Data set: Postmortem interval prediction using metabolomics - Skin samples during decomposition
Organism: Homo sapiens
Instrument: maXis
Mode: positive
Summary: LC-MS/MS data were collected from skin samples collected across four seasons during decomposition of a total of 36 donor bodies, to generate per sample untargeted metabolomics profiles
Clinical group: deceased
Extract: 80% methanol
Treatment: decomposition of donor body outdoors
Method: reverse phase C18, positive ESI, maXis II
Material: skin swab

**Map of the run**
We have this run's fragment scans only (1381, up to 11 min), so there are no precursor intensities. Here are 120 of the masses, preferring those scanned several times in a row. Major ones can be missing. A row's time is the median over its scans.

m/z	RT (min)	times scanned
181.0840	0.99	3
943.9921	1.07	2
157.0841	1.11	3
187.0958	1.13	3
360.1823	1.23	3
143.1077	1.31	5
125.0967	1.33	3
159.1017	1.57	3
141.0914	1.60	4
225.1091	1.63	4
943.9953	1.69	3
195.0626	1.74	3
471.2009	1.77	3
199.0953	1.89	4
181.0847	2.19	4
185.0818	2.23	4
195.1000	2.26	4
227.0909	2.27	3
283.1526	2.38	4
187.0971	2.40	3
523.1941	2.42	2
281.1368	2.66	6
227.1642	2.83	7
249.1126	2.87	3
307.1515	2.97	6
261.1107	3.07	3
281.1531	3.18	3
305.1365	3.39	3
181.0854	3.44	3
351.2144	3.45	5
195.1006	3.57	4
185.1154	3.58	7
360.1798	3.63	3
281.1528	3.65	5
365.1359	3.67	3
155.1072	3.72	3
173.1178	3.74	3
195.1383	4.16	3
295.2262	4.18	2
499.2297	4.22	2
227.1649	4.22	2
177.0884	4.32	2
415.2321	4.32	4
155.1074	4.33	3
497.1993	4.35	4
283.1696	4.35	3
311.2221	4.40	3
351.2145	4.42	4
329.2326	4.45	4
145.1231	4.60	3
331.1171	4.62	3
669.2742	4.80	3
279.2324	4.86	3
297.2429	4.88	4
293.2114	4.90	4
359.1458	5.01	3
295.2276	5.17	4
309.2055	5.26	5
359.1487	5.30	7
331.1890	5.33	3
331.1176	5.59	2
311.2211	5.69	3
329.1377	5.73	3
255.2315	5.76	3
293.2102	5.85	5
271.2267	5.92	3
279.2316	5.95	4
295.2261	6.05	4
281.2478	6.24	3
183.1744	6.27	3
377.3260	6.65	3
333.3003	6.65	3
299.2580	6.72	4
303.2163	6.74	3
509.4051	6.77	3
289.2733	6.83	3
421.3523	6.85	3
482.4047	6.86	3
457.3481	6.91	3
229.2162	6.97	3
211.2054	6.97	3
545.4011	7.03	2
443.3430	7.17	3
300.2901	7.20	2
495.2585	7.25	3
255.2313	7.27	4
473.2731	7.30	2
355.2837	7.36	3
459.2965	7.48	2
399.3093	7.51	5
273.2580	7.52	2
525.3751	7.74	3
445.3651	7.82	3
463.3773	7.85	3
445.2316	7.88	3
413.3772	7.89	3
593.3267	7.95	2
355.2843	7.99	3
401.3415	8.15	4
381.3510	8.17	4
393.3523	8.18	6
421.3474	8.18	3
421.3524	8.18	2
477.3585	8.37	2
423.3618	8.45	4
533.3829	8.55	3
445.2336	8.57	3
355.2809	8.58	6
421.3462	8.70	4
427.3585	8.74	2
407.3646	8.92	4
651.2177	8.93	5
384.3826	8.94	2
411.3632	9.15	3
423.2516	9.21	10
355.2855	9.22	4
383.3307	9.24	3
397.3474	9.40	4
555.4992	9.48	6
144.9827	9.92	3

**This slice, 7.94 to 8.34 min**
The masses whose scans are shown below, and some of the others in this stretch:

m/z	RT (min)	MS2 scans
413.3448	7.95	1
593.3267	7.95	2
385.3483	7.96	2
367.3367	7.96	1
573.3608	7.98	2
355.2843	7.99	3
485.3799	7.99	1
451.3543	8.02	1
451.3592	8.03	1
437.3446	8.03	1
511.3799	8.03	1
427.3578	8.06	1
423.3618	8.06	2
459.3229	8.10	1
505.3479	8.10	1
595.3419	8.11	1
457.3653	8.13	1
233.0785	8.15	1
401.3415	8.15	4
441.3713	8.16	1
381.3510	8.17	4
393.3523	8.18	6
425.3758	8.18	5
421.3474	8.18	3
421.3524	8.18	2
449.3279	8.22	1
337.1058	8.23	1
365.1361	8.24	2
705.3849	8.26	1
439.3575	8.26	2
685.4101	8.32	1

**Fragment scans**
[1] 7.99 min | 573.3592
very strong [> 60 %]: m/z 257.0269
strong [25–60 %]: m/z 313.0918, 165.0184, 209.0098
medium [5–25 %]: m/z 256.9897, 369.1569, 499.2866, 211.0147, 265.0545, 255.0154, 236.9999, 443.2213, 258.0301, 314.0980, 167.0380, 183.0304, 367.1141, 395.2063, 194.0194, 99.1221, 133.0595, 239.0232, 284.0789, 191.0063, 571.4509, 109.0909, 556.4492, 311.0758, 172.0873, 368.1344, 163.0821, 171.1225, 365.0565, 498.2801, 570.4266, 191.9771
Ion formula probably C30H53O10+. This scan alone may not settle the call. Confidence 0.72.

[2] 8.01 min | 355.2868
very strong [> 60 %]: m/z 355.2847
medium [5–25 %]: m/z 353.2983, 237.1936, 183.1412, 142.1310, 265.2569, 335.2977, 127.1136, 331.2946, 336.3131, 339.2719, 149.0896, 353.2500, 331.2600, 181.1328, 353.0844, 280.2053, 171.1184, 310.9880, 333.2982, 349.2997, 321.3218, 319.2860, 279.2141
Ion formula probably C21H39O4+. This scan alone may not settle the call.

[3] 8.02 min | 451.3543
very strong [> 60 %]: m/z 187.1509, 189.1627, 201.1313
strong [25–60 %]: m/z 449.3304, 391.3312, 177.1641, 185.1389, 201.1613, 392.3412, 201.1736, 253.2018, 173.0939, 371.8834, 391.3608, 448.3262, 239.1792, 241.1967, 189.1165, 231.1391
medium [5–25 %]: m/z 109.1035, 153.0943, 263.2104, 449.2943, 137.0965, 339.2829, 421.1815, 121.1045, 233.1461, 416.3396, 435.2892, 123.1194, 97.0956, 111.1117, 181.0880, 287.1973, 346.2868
The ion is C31H47O2+. This scan alone may not settle the call. Some main peaks are unassigned, so the spectrum may be mixed.

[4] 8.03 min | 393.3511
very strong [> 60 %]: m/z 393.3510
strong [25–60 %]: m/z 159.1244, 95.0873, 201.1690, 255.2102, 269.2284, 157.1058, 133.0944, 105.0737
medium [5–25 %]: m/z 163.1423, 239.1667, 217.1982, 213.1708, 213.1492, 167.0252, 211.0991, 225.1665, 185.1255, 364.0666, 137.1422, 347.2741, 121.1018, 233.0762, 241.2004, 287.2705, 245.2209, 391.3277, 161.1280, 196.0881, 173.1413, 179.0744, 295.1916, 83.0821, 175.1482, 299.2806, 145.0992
Ion formula probably C29H45+. This scan alone may not settle the call. Some main peaks are unassigned, so the spectrum may be mixed.

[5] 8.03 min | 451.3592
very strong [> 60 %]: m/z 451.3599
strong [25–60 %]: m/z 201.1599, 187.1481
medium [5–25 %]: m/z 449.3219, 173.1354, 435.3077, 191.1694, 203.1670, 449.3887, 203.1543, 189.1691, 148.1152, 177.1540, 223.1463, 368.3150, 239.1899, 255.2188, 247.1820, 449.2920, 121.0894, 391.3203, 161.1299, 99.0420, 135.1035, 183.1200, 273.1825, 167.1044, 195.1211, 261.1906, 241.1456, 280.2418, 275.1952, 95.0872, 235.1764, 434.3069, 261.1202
Ion formula probably C31H47O2+. This scan alone may not settle the call. Some main peaks are unassigned, so the spectrum may be mixed.

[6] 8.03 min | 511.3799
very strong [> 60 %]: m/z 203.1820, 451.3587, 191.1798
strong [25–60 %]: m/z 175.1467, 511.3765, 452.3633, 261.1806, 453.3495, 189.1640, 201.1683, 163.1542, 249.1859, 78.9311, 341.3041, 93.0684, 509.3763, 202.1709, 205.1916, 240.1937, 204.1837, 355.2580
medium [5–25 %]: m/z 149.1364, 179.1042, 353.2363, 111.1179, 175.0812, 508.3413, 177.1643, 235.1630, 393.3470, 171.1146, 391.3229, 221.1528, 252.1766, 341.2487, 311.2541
The ion is C33H51O4+. This scan alone may not settle the call. Some main peaks are unassigned, so the spectrum may be mixed.

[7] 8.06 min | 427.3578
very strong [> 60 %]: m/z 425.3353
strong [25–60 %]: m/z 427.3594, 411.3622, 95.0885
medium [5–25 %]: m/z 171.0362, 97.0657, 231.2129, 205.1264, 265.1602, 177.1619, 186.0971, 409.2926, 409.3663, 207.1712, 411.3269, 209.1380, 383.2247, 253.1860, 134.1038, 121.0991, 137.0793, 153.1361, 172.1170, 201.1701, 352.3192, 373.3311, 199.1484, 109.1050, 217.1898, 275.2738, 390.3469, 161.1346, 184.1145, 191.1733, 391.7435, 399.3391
Ion formula probably C29H47O2+. This scan alone may not settle the call. Some main peaks are unassigned, so the spectrum may be mixed.

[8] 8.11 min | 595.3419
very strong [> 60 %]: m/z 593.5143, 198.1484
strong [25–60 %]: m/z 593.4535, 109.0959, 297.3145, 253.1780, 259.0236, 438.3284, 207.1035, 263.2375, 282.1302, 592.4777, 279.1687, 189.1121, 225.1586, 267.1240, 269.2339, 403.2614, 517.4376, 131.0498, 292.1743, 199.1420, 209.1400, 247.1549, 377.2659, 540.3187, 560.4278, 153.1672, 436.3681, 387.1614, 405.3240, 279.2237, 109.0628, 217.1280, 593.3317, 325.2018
Ion formula probably C30H52NaO10+. This ion alone may not settle the call.

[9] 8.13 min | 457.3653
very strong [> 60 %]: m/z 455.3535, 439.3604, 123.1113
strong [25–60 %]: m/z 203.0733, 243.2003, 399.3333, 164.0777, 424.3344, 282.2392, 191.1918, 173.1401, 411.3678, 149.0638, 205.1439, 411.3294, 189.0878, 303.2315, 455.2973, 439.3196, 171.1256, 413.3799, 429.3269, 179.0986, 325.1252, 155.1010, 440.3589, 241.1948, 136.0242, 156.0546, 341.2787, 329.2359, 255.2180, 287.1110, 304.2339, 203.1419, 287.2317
Ion formula probably C30H49O3+. Some main peaks are unassigned, so the spectrum may be mixed.

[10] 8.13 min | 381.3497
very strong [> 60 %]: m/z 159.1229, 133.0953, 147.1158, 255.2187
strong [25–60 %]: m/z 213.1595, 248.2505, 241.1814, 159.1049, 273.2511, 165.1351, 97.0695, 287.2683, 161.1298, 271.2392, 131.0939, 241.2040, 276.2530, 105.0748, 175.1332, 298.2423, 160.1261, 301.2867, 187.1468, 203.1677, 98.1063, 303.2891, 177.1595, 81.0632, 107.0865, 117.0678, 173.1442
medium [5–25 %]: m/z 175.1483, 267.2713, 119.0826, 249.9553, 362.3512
Ion formula probably C28H45+. This scan alone may not settle the call.

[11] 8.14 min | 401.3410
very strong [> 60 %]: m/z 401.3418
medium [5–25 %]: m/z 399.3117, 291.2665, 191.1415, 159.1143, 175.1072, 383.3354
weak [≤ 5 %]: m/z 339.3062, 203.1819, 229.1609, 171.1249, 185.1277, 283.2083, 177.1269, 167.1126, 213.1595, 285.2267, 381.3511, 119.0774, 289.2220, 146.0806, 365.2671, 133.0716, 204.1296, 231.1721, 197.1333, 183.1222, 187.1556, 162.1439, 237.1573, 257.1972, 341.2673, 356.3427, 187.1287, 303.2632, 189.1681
Ion formula probably C27H45O2+.

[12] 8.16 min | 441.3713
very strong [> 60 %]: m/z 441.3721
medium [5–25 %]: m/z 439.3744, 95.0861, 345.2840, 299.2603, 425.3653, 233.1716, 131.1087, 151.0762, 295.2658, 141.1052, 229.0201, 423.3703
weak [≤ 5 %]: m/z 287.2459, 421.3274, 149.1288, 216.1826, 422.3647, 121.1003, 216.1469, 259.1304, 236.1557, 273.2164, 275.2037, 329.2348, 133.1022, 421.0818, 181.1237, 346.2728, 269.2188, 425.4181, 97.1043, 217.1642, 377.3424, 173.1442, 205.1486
Assigned ions: 295.2658 C19H35O2+, 275.2037 C18H27O2+, 151.0762 C9H11O2+, 133.1022 C10H13+, 121.1003 C9H13+, 95.0861 C7H11+. Ion formula probably C30H49O2+.

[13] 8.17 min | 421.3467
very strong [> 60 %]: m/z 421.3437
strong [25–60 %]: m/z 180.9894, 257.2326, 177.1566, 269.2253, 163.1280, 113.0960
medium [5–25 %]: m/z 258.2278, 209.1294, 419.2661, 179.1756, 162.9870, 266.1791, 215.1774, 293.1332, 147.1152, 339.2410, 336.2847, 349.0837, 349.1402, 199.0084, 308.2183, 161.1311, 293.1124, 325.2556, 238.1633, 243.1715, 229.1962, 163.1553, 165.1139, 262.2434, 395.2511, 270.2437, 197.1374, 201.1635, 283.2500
Small ions: 163.1553 C6H19N4O+.

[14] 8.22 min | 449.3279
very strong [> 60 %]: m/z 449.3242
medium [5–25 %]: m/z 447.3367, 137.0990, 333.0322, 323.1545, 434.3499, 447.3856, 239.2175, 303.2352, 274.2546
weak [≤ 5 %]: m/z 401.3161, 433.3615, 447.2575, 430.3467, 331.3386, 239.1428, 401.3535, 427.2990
Ion formula probably C25H46NaO5+. This ion alone may not settle the call.

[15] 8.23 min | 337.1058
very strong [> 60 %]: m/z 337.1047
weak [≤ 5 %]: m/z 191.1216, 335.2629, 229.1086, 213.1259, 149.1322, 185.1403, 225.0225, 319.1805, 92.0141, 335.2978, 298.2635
Ion formula probably C18H18NaO5+. This ion alone may not settle the call.

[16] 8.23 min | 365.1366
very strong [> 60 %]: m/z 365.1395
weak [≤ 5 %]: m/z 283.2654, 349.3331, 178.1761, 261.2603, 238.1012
Ion formula probably C20H22NaO5+. This ion alone may not settle the call.

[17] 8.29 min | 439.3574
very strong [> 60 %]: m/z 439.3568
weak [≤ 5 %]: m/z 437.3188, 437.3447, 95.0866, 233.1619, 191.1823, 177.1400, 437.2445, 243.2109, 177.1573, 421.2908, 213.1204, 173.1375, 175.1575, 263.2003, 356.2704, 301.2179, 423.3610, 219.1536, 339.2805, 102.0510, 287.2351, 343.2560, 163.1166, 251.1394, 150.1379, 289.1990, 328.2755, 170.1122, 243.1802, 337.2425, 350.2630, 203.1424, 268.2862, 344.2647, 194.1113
Ion formula probably C30H47O2+. This scan alone may not settle the call.

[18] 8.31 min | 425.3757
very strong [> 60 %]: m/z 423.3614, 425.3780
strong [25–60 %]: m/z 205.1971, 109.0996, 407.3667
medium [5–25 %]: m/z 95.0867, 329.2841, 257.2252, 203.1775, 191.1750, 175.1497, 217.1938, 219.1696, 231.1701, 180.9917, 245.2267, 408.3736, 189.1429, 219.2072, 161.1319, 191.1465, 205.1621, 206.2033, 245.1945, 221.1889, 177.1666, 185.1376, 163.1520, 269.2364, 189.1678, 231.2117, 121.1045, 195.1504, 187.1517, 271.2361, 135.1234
The ion is C30H49O+.

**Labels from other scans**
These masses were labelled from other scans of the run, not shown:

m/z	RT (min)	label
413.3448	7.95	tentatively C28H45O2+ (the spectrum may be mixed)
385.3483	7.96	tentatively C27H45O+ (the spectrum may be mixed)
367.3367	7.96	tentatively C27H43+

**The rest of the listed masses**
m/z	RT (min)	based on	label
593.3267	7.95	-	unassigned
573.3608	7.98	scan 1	tentatively C30H53O10+
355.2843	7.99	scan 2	tentatively C21H39O4+
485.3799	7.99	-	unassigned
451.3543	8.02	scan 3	probably C31H47O2+ (the spectrum may be mixed)
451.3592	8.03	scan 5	tentatively C31H47O2+ (the spectrum may be mixed)
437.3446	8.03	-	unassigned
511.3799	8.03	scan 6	probably C33H51O4+ (the spectrum may be mixed)
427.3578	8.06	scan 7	tentatively C29H47O2+ (the spectrum may be mixed)
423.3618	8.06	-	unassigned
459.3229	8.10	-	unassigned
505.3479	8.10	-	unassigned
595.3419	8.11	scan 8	tentatively C30H52NaO10+
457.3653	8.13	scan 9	tentatively C30H49O3+ (the spectrum may be mixed)
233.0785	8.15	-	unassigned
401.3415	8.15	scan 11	tentatively C27H45O2+
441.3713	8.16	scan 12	tentatively C30H49O2+
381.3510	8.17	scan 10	tentatively C28H45+
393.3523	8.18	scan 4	tentatively C29H45+ (the spectrum may be mixed)
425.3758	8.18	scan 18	probably C30H49O+
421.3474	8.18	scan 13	unassigned
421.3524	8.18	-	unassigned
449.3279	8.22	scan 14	tentatively C25H46NaO5+
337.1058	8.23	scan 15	tentatively C18H18NaO5+
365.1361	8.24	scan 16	tentatively C20H22NaO5+
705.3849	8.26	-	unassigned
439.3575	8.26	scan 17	tentatively C30H47O2+
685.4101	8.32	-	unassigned